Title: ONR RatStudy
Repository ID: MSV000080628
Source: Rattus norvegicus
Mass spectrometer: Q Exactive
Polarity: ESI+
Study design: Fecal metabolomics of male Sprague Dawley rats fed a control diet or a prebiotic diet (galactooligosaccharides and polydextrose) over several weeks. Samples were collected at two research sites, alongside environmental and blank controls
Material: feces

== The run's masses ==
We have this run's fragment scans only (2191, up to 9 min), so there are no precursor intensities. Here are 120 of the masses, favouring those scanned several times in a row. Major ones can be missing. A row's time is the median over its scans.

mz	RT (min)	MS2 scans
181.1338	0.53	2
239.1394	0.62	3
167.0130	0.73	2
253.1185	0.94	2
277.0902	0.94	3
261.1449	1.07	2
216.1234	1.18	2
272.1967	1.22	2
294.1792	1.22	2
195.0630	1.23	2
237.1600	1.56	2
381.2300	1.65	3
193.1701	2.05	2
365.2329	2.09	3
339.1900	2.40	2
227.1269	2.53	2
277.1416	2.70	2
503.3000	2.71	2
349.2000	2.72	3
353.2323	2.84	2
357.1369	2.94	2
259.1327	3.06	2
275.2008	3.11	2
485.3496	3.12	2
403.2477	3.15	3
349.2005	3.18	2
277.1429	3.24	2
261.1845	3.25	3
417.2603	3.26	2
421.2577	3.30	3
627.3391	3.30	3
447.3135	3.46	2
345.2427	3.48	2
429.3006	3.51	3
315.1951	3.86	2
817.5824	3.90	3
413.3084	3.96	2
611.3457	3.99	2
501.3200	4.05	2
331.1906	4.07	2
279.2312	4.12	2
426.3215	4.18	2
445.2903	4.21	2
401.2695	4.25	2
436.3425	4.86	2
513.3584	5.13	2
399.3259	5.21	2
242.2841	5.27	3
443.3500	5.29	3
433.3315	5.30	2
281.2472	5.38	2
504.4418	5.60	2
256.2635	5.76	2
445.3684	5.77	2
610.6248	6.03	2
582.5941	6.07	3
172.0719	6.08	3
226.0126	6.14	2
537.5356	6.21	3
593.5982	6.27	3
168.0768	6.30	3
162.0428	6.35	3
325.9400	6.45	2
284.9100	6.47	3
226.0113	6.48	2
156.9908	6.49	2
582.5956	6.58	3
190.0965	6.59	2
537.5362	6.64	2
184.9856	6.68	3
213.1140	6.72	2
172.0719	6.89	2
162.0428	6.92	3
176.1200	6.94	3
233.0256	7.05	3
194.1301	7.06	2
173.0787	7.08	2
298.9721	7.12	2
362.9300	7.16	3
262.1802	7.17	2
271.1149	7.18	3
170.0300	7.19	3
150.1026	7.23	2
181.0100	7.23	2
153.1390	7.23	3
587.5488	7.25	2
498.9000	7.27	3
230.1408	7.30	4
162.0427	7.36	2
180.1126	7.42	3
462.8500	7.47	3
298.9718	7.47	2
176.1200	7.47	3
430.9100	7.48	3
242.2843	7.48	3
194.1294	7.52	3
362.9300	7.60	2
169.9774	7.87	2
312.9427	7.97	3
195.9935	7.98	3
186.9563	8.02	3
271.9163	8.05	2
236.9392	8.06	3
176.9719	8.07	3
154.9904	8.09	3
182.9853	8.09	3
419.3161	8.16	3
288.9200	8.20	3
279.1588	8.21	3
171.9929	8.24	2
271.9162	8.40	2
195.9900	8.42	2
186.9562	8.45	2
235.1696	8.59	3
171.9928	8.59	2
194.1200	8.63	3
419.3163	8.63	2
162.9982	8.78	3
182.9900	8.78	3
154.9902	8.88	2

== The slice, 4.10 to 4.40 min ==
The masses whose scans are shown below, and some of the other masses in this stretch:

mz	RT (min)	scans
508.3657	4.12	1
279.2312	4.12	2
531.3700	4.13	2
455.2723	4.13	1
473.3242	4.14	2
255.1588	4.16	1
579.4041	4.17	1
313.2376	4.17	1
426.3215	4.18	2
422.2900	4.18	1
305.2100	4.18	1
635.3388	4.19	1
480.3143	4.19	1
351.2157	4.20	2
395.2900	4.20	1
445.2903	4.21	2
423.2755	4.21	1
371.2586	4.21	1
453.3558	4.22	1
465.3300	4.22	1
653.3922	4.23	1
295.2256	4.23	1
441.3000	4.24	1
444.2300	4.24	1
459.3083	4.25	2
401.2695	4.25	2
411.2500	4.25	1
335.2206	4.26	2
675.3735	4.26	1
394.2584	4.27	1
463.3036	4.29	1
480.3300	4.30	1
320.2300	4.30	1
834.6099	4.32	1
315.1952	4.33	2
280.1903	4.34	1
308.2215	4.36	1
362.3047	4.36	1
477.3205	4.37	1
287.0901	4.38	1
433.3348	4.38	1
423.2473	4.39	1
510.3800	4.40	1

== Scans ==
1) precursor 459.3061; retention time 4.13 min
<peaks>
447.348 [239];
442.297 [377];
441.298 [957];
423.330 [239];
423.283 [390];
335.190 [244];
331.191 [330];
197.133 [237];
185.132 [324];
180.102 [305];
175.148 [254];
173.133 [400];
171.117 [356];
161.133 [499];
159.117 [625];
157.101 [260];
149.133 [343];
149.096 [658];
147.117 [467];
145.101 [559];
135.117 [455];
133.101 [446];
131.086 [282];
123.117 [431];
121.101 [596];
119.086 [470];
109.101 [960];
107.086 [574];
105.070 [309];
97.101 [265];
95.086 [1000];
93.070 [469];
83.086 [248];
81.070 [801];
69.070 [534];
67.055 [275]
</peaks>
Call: Ion C26H44NaO5+, likely [M+Na]+ of C26H44O5; structure open. Another ion of the same compound would help confirm this.
Peak assignments: 67.055: C5H7+; 69.070: C5H9+; 81.070: C6H9+; 83.086: C6H11+; 93.070: C7H9+; 95.086: C7H11+; 97.101: C7H13+; 105.070: C8H9+; 107.086: C8H11+; 109.101: C8H13+; 119.086: C9H11+; 123.117: C9H15+; 131.086: C10H11+; 133.101: C10H13+; 135.117: C10H15+; 145.101: C11H13+; 147.117: C11H15+; 149.096: C10H13O+; 149.133: C11H17+; 157.101: C12H13+; 159.117: C12H15+; 161.133: C12H17+; 171.117: C13H15+; 173.133: C13H17+; 175.148: C13H19+; 185.132: C14H17+; 197.133: C15H17+; 441.298: C26H42NaO4+ (loss of H2O)

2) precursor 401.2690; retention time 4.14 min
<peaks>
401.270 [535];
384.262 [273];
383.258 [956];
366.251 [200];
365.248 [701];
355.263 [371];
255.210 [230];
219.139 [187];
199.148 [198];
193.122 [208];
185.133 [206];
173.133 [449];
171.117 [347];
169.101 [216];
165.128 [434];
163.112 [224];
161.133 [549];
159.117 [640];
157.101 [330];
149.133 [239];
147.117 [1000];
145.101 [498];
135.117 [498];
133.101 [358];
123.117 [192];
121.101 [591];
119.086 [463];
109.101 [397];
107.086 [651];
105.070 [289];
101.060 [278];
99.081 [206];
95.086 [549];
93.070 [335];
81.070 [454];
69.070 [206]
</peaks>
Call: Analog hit: Muricholic acid | CC(CCC(=O)O)C1CCC2C3C(O)C(O)C4CC(O)CCC4(C)C3CCC12C | [M+H-2H2O]+ | delta +27.9949 | +CO. That gives C25H37O4+. Treat the relationship as a lead only.
Peak assignments: 81.070: C6H9+; 93.070: C7H9+; 95.086: C7H11+; 101.060: C5H9O2+; 105.070: C8H9+; 107.086: C8H11+; 109.101: C8H13+; 119.086: C9H11+; 133.101: C10H13+; 135.117: C10H15+; 145.101: C11H13+; 147.117: C11H15+; 149.133: C11H17+; 157.101: C12H13+; 159.117: C12H15+; 161.133: C12H17+; 163.112: C11H15O+; 173.133: C13H17+; 185.133: C14H17+; 193.122: C12H17O2+; 199.148: C15H19+; 255.210: C19H27+; 355.263: C24H35O2+ (loss of CH2O2); 365.248: C25H33O2+ (loss of 2 H2O); 383.258: C25H35O3+ (loss of H2O); 401.270: C25H37O4+ precursor

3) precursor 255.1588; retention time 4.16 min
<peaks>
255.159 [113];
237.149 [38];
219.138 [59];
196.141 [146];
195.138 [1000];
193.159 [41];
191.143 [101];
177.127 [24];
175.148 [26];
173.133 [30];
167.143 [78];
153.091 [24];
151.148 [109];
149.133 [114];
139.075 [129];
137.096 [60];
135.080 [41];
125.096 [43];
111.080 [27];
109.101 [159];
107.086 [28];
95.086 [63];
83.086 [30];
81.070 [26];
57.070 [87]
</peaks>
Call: Composition C14H23O4+; not identified further.
Peak assignments: 57.070: C4H9+; 95.086: C7H11+; 109.101: C8H13+; 125.096: C8H13O+; 135.080: C9H11O+; 137.096: C9H13O+; 139.075: C8H11O2+; 149.133: C11H17+; 151.148: C11H19+; 167.143: C11H19O+ (loss of C3H4O3); 191.143: C13H19O+ (loss of CH2O2 + H2O); 193.159: C13H21O+ (loss of CH2O3); 195.138: C12H19O2+ (loss of C2H4O2); 219.138: C14H19O2+ (loss of 2 H2O); 255.159: C14H23O4+ precursor

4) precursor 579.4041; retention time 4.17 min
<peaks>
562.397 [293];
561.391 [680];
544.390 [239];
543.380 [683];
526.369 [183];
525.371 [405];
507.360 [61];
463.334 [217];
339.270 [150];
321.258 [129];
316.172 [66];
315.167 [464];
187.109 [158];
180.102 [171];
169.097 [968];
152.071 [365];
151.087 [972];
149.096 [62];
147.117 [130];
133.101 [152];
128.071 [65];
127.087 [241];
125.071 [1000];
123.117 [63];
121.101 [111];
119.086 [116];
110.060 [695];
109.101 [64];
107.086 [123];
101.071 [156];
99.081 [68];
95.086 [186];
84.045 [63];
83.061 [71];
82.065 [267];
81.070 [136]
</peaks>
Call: Precursor loses 3 H2O to 525.371. Low-mass fragments fit 152.071 C8H10NO2+, 147.117 C11H15+, 133.101 C10H13+, 123.117 C9H15+, 119.086 C9H11+, 109.101 C8H13+, 107.086 C8H11+, 101.071 C4H9N2O+, 95.086 C7H11+, 84.045 C4H6NO+, 83.061 C4H7N2+, 82.065 C5H8N+, 81.070 C6H9+. Tentative formulas, best first: C32H55N2O7+, score 0.26. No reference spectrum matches.

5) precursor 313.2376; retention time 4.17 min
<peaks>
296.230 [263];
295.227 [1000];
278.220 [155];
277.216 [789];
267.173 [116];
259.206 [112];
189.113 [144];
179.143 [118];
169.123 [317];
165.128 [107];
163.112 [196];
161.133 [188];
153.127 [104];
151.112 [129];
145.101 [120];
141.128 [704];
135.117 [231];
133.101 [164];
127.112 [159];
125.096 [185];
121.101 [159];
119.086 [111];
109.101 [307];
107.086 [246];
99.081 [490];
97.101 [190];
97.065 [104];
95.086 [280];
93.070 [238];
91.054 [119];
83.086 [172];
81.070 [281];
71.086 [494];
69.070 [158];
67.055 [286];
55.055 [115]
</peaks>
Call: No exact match. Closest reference: FA 18:2;O ([M+H]+ 297.2424), shifted by +15.9949 (+O). Formula C18H32O4, [M+H]+. Reads as an extra oxygen (hydroxylated or oxidized form). The formula is firmer than the structure.
Peak assignments: 55.055: C4H7+; 67.055: C5H7+; 69.070: C5H9+; 71.086: C5H11+; 81.070: C6H9+; 83.086: C6H11+; 91.054: C7H7+; 93.070: C7H9+; 95.086: C7H11+; 97.065: C6H9O+; 97.101: C7H13+; 99.081: C6H11O+; 107.086: C8H11+; 109.101: C8H13+; 119.086: C9H11+; 125.096: C8H13O+; 127.112: C8H15O+; 133.101: C10H13+; 135.117: C10H15+; 145.101: C11H13+; 151.112: C10H15O+; 153.127: C10H17O+; 161.133: C12H17+; 163.112: C11H15O+; 165.128: C11H17O+; 169.123: C10H17O2+; 179.143: C12H19O+; 259.206: C18H27O+ (loss of 3 H2O); 277.216: C18H29O2+ (loss of 2 H2O); 295.227: C18H31O3+ (loss of H2O)

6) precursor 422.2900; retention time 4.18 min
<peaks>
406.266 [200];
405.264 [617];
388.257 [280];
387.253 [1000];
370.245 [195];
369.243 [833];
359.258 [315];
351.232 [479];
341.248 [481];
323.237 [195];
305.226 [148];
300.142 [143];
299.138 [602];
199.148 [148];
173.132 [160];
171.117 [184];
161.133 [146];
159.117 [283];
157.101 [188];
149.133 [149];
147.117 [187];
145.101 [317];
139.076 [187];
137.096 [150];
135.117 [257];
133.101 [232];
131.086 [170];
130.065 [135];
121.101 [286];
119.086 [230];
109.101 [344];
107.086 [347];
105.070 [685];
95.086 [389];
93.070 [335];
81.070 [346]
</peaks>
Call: Ion C24H40NO5+, likely [M+NH4]+ of C24H36O5; structure open. Likely class: Steroids and steroid derivatives.
Peak assignments: 81.070: C6H9+; 93.070: C7H9+; 95.086: C7H11+; 105.070: C8H9+; 107.086: C8H11+; 109.101: C8H13+; 119.086: C9H11+; 131.086: C10H11+; 133.101: C10H13+; 135.117: C10H15+; 137.096: C9H13O+; 139.076: C8H11O2+; 145.101: C11H13+; 147.117: C11H15+; 149.133: C11H17+; 157.101: C12H13+; 159.117: C12H15+; 161.133: C12H17+; 171.117: C13H15+; 173.132: C13H17+; 199.148: C15H19+; 305.226: C23H29+; 323.237: C23H31O+; 341.248: C23H33O2+; 351.232: C24H31O2+; 359.258: C23H35O3+ (loss of CH5NO2); 369.243: C24H33O3+ (loss of 2 H2O + NH3); 387.253: C24H35O4+ (loss of H2O + NH3); 405.264: C24H37O5+ (loss of NH3)

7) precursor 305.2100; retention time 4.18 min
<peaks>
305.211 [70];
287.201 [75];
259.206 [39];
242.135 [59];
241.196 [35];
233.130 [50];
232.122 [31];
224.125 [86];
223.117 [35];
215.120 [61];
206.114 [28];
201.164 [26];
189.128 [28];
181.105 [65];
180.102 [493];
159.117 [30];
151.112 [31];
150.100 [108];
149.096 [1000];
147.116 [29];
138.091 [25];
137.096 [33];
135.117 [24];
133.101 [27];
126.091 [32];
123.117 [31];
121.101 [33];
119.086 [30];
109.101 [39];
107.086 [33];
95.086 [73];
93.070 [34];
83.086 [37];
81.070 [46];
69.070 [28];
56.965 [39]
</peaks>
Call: Ion C19H29O3+, likely [M+H]+ of C19H28O3; structure open.
Peak assignments: 81.070: C6H9+; 95.086: C7H11+; 149.096: C10H13O+; 287.201: C19H27O2+ (loss of H2O); 305.211: C19H29O3+ precursor

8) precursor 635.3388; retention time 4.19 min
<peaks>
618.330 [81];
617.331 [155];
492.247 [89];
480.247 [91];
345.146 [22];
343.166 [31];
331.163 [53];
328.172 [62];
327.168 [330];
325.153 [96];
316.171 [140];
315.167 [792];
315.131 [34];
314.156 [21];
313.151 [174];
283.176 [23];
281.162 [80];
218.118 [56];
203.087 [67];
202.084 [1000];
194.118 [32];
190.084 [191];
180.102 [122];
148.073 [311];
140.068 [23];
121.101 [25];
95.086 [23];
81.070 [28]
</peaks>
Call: Ion formula probably C33H48N4NaO7+.
Peak assignments: 148.073: C7H11NNaO+; 180.102: C10H14NO2+; 190.084: C9H13NNaO2+; 202.084: C10H13NNaO2+; 218.118: C13H16NO2+; 617.331: C33H46N4NaO6+ (loss of H2O)

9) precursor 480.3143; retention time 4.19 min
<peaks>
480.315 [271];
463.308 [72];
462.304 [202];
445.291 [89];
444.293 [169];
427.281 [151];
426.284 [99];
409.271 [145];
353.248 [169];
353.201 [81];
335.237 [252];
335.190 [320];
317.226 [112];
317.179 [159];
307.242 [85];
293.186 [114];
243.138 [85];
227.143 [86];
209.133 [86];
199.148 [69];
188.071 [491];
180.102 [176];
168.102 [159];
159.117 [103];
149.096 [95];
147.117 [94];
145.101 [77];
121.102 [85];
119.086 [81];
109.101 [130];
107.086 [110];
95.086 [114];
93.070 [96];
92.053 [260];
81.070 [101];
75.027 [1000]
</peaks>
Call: Ion C27H46NO4S+, likely [M+H]+ of C27H45NO4S; structure open. Likely class: Steroids and steroid derivatives.
Peak assignments: 75.027: C3H7S+; 81.070: C6H9+; 92.053: C3H10NS+; 93.070: C7H9+; 95.086: C7H11+; 107.086: C8H11+; 109.101: C8H13+; 119.086: C9H11+; 145.101: C11H13+; 147.117: C11H15+; 149.096: C10H13O+; 159.117: C12H15+; 168.102: C9H14NO2+; 180.102: C10H14NO2+; 188.071: C11H10NO2+; 199.148: C15H19+; 209.133: C16H17+; 227.143: C16H19O+; 243.138: C16H19O2+; 317.179: C16H29O4S+; 317.226: C24H29+; 335.190: C19H29NO2S+•; 335.237: C24H31O+; 353.248: C24H33O2+; 426.284: C27H40NOS+ (loss of 3 H2O); 444.293: C27H42NO2S+ (loss of 2 H2O); 462.304: C27H44NO3S+ (loss of H2O); 480.315: C27H46NO4S+ precursor
Ranked candidates for C27H45NO4S [M+H]+: 22% CSCCNC(=O)CCC(C)C1CCC2C3C(O)CC4CC(O)CCC4(C)C3CC(=O)C12C (in silico); 78% not listed

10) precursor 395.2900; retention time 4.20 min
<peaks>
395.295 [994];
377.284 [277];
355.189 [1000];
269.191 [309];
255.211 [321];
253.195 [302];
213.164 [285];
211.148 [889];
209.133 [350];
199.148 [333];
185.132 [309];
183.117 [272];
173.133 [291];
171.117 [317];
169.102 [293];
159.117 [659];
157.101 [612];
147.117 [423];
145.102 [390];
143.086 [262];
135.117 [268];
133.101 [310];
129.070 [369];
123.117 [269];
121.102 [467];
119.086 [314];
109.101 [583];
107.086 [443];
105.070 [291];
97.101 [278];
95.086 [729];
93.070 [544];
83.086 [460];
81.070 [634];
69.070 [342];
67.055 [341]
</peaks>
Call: Low-mass fragments fit 173.133 C13H17+, 171.117 C13H15+, 169.102 C13H13+, 159.117 C12H15+, 157.101 C12H13+, 147.117 C11H15+, 145.102 C11H13+, 143.086 C11H11+, 135.117 C10H15+, 133.101 C10H13+, 129.070 C10H9+, 123.117 C9H15+, 119.086 C9H11+, 109.101 C8H13+, 107.086 C8H11+, 105.070 C8H9+, 97.101 C7H13+, 95.086 C7H11+, 93.070 C7H9+, 83.086 C6H11+, 81.070 C6H9+, 69.070 C5H9+, 67.055 C5H7+. No confident formula. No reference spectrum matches.

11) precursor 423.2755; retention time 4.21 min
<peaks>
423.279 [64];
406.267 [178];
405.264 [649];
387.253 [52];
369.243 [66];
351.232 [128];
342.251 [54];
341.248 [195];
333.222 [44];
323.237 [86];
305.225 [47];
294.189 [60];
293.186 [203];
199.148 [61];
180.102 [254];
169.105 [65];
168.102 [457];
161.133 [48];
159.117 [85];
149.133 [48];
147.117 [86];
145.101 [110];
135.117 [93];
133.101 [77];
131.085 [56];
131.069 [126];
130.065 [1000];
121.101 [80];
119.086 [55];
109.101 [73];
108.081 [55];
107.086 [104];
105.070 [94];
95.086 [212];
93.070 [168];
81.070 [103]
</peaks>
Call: Composition C24H39O6+; not identified further. This scan alone may not settle the call. Some main peaks are unassigned, so the spectrum may be mixed.

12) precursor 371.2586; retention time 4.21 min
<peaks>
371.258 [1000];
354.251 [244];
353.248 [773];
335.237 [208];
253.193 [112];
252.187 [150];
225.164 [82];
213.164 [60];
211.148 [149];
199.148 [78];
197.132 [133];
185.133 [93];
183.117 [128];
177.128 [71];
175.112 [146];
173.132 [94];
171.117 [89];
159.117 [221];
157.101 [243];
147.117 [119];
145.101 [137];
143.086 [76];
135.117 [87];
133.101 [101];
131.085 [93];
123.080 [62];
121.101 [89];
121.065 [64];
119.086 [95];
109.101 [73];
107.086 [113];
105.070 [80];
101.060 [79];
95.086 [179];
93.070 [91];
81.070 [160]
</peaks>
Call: Ion C24H35O3+, likely [M+H-2H2O]+ of C24H38O5; structure open. Likely class: Steroids and steroid derivatives.
Peak assignments: 81.070: C6H9+; 93.070: C7H9+; 95.086: C7H11+; 101.060: C5H9O2+; 105.070: C8H9+; 107.086: C8H11+; 109.101: C8H13+; 119.086: C9H11+; 121.065: C8H9O+; 123.080: C8H11O+; 131.085: C10H11+; 133.101: C10H13+; 135.117: C10H15+; 143.086: C11H11+; 145.101: C11H13+; 147.117: C11H15+; 157.101: C12H13+; 159.117: C12H15+; 171.117: C13H15+; 173.132: C13H17+; 175.112: C12H15O+; 177.128: C12H17O+; 183.117: C14H15+; 185.133: C14H17+; 197.132: C15H17+; 199.148: C15H19+; 211.148: C16H19+; 213.164: C16H21+; 225.164: C17H21+; 252.187: C19H24+•; 335.237: C24H31O+ (loss of 2 H2O); 353.248: C24H33O2+ (loss of H2O); 371.258: C24H35O3+ precursor
Ranked candidates for C24H38O5 [M+H-2H2O]+: 12% CC(CCC(=O)O)C1CCC2C3C(=CC(O)C12C)C1(C)CCC(O)CC1CC3O; 10% CC(CCC(=O)O)C1CCC2C3C(=O)C(O)C4CC(O)CCC4(C)C3CCC12C; 3% CC(CCC(=O)O)C1CCC2C3C(O)C=C4CC(O)CCC4(C)C3C(O)CC12C; 75% not listed

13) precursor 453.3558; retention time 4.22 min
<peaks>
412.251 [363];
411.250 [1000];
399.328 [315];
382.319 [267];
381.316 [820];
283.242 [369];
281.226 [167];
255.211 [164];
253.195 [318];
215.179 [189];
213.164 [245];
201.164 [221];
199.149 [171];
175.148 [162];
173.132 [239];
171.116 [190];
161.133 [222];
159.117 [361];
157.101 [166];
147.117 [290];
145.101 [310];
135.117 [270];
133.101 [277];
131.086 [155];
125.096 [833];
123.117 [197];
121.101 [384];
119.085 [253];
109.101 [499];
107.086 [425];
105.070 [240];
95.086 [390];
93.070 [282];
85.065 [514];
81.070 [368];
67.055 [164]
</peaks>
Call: Composition C27H49O5+; not identified further. Likely class: Steroids and steroid derivatives.
Peak assignments: 67.055: C5H7+; 81.070: C6H9+; 85.065: C5H9O+; 93.070: C7H9+; 95.086: C7H11+; 105.070: C8H9+; 107.086: C8H11+; 109.101: C8H13+; 119.085: C9H11+; 123.117: C9H15+; 125.096: C8H13O+; 131.086: C10H11+; 133.101: C10H13+; 135.117: C10H15+; 145.101: C11H13+; 147.117: C11H15+; 157.101: C12H13+; 159.117: C12H15+; 161.133: C12H17+; 171.116: C13H15+; 173.132: C13H17+; 175.148: C13H19+; 199.149: C15H19+; 201.164: C15H21+; 213.164: C16H21+; 215.179: C16H23+; 381.316: C27H41O+; 399.328: C27H43O2+ (loss of 3 H2O)

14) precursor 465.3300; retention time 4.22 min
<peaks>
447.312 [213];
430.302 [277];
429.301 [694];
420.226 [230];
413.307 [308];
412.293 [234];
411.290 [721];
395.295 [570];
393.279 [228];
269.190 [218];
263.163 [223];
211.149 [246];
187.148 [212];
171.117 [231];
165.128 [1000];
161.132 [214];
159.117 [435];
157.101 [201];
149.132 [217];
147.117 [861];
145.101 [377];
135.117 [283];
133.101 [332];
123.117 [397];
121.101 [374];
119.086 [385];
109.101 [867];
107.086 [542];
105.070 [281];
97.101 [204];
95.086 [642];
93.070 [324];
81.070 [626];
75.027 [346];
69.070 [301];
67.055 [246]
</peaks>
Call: Ion formula probably C26H45N2O5+. The call may need more than this one scan.
Peak assignments: 67.055: C5H7+; 69.070: C5H9+; 81.070: C6H9+; 93.070: C7H9+; 95.086: C7H11+; 97.101: C7H13+; 105.070: C8H9+; 107.086: C8H11+; 109.101: C8H13+; 119.086: C9H11+; 123.117: C9H15+; 133.101: C10H13+; 135.117: C10H15+; 145.101: C11H13+; 147.117: C11H15+; 149.132: C11H17+; 157.101: C12H13+; 159.117: C12H15+; 161.132: C12H17+; 165.128: C11H17O+; 171.117: C13H15+; 187.148: C14H19+; 211.149: C16H19+; 263.163: C16H23O3+
Ranked candidates for C26H41NO5 [M+NH4]+: 22% 7-oxo-glycolithocholate, CC(CCC(=O)NCC(=O)O)C1CCC2C3C(=O)CC4CC(O)CCC4(C)C3CCC12C; 78% not listed

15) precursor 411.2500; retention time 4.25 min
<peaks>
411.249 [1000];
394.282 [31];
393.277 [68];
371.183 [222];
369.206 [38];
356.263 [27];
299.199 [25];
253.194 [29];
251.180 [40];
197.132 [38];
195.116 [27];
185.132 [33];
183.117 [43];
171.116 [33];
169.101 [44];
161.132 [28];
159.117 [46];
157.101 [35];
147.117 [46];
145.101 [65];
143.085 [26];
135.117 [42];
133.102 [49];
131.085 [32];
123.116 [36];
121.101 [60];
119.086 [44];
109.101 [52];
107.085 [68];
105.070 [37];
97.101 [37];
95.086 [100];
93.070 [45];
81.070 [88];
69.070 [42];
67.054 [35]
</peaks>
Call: Ion C24H36NaO4+, likely [M+Na]+ of C24H36O4; structure open.
Peak assignments: 67.054: C5H7+; 69.070: C5H9+; 81.070: C6H9+; 93.070: C7H9+; 95.086: C7H11+; 97.101: C7H13+; 105.070: C8H9+; 107.085: C8H11+; 109.101: C8H13+; 119.086: C9H11+; 123.116: C9H15+; 131.085: C10H11+; 133.102: C10H13+; 135.117: C10H15+; 143.085: C11H11+; 145.101: C11H13+; 147.117: C11H15+; 157.101: C12H13+; 159.117: C12H15+; 161.132: C12H17+; 169.101: C13H13+; 171.116: C13H15+; 183.117: C14H15+; 185.132: C14H17+; 197.132: C15H17+; 251.180: C19H23+; 369.206: C21H30NaO4+ (loss of C3H6); 411.249: C24H36NaO4+ precursor

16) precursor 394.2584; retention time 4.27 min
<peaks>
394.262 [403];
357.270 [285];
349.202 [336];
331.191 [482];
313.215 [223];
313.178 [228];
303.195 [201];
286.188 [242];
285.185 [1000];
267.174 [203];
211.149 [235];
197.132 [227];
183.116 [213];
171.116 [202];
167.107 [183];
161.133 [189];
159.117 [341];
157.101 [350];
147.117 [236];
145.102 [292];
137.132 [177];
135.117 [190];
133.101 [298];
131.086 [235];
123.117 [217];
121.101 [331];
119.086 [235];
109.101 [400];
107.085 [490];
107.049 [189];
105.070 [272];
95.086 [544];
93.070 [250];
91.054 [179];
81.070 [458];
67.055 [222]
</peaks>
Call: Ion C22H36NO5+, likely [M+NH4]+ of C22H32O5; structure open.
Peak assignments: 67.055: C5H7+; 81.070: C6H9+; 91.054: C7H7+; 93.070: C7H9+; 95.086: C7H11+; 105.070: C8H9+; 107.049: C7H7O+; 107.085: C8H11+; 109.101: C8H13+; 119.086: C9H11+; 123.117: C9H15+; 131.086: C10H11+; 133.101: C10H13+; 135.117: C10H15+; 137.132: C10H17+; 145.102: C11H13+; 147.117: C11H15+; 157.101: C12H13+; 159.117: C12H15+; 161.133: C12H17+; 167.107: C10H15O2+; 171.116: C13H15+; 183.116: C14H15+; 197.132: C15H17+; 211.149: C16H19+; 267.174: C19H23O+; 285.185: C19H25O2+; 303.195: C19H27O3+ (loss of C3H9NO2); 313.178: C20H25O3+; 313.215: C21H29O2+; 331.191: C20H27O4+; 349.202: C20H29O5+ (loss of C2H7N); 394.262: C22H36NO5+ precursor

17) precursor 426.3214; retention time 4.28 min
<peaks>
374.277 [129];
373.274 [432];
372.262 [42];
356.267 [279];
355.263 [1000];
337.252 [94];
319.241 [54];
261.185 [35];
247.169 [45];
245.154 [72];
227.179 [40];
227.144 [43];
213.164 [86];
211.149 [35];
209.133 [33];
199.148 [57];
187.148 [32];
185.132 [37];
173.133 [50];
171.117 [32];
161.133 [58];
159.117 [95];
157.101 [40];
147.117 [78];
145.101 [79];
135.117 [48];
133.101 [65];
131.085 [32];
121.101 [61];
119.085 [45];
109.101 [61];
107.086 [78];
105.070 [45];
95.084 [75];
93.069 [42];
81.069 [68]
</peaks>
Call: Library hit: cholic acid; C24H40O5; [M+NH4]+; C(CC(C)C1CCC2C3C(O)CC4CC(O)CCC4(C)C3CC(O)C12C)C(=O)O. No standard was run, so an isomer is possible.
Peak assignments: 81.069: C6H9+; 105.070: C8H9+; 107.086: C8H11+; 119.085: C9H11+; 131.085: C10H11+; 133.101: C10H13+; 135.117: C10H15+; 145.101: C11H13+; 147.117: C11H15+; 157.101: C12H13+; 159.117: C12H15+; 161.133: C12H17+; 171.117: C13H15+; 173.133: C13H17+; 185.132: C14H17+; 199.148: C15H19+; 209.133: C16H17+; 213.164: C16H21+; 227.144: C16H19O+; 227.179: C17H23+; 337.252: C24H33O+; 355.263: C24H35O2+; 373.274: C24H37O3+ (loss of 2 H2O + NH3)

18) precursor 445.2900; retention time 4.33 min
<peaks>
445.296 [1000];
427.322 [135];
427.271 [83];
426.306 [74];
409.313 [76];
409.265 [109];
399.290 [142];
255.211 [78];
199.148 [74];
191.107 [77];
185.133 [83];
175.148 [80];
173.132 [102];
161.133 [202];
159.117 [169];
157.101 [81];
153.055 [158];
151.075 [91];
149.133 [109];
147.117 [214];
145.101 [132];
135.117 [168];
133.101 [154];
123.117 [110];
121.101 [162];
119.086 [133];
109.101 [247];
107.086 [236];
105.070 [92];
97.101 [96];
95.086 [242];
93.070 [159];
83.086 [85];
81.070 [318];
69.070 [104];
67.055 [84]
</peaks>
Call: The ion is best explained as C25H42NaO5+.
Peak assignments: 67.055: C5H7+; 69.070: C5H9+; 81.070: C6H9+; 83.086: C6H11+; 93.070: C7H9+; 95.086: C7H11+; 97.101: C7H13+; 105.070: C8H9+; 107.086: C8H11+; 109.101: C8H13+; 119.086: C9H11+; 123.117: C9H15+; 133.101: C10H13+; 135.117: C10H15+; 145.101: C11H13+; 147.117: C11H15+; 149.133: C11H17+; 151.075: C9H11O2+; 153.055: C8H9O3+; 157.101: C12H13+; 159.117: C12H15+; 161.133: C12H17+; 173.132: C13H17+; 175.148: C13H19+; 185.133: C14H17+; 191.107: C12H15O2+; 199.148: C15H19+; 255.211: C19H27+; 399.290: C24H40NaO3+ (loss of CH2O2); 445.296: C25H42NaO5+ precursor

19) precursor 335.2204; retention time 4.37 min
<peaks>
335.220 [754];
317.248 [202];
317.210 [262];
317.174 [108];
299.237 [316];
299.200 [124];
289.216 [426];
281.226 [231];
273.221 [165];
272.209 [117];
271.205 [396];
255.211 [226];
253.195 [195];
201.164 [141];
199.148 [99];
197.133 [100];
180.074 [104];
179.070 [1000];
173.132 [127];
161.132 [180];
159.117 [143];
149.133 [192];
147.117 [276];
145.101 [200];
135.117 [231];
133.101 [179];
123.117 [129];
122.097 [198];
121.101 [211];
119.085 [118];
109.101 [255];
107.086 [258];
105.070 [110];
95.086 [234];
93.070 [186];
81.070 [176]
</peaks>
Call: Ion C20H31O4+, likely [M+H]+ of C20H30O4; structure open.
Peak assignments: 81.070: C6H9+; 93.070: C7H9+; 95.086: C7H11+; 105.070: C8H9+; 107.086: C8H11+; 109.101: C8H13+; 119.085: C9H11+; 123.117: C9H15+; 133.101: C10H13+; 135.117: C10H15+; 145.101: C11H13+; 147.117: C11H15+; 149.133: C11H17+; 159.117: C12H15+; 161.132: C12H17+; 173.132: C13H17+; 179.070: C10H11O3+; 199.148: C15H19+; 201.164: C15H21+; 253.195: C19H25+; 255.211: C19H27+ (loss of CH4O4); 271.205: C19H27O+ (loss of CH2O2 + H2O); 273.221: C19H29O+ (loss of CH2O3); 289.216: C19H29O2+ (loss of CH2O2); 299.200: C20H27O2+ (loss of 2 H2O); 317.210: C20H29O3+ (loss of H2O); 335.220: C20H31O4+ precursor
Ranked candidates for C20H30O4 [M+H]+: 8% Agathic acid, C=C1CCC2C(C)(C(=O)O)CCCC2(C)C1CCC(C)=CC(=O)O; 8% C=CC1(C)CC(O)C2(CCC3C(C)(C(=O)O)CCCC3(C)C2=O)C1; 7% CC1(C(=O)O)CCCC2(C)C3CCC4CC3(CCC12)CC4C(=O)O; 77% not listed

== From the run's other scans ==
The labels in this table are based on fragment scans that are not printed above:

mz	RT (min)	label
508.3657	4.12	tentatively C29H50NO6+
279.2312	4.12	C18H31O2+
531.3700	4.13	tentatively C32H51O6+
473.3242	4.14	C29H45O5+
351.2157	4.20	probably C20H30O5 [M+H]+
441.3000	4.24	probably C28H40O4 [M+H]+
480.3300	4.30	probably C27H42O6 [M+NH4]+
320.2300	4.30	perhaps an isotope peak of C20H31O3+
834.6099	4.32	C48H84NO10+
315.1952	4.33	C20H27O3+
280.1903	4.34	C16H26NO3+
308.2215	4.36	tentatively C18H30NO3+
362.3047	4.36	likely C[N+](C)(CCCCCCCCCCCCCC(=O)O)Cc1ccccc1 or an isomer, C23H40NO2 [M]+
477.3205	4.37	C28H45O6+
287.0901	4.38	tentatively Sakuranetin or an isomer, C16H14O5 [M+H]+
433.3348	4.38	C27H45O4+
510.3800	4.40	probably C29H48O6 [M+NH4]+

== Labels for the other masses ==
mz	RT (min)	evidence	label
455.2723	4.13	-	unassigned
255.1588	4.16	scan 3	C14H23O4+
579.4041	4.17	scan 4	unassigned
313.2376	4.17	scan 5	probably C18H32O4 [M+H]+
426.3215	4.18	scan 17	putatively cholic acid, C24H40O5 [M+NH4]+
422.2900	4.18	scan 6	probably C24H36O5 [M+NH4]+
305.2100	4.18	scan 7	probably C19H28O3 [M+H]+
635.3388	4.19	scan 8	tentatively C33H48N4NaO7+
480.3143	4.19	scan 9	probably C27H45NO4S [M+H]+
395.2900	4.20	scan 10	unassigned
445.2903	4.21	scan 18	C25H42NaO5+
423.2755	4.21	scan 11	probably C24H39O6+ (the spectrum may be mixed)
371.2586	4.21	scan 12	probably C24H38O5 [M+H-2H2O]+
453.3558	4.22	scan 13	C27H49O5+
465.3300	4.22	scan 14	tentatively C26H45N2O5+
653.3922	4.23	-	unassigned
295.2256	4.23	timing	probably [M+H-H2O]+ of the molecule that gives 313.2376 (C18H32O4)
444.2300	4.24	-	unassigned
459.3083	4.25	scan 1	probably C26H44O5 [M+Na]+
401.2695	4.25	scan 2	C25H37O4+
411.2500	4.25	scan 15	probably C24H36O4 [M+Na]+
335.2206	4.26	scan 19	probably C20H30O4 [M+H]+
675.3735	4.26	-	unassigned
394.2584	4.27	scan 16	probably C22H32O5 [M+NH4]+
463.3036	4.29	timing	probably [M+H]+ of the molecule that gives 480.3300 (C27H42O6)
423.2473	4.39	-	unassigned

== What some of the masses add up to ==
- At 4.17 min, 2 masses probably come from one molecule, C18H32O4: 313.2376 [M+H]+ and 295.2256 [M+H-H2O]+.
- At 4.30 min, 2 masses probably come from one molecule, C27H42O6: 480.3300 [M+NH4]+ and 463.3036 [M+H]+.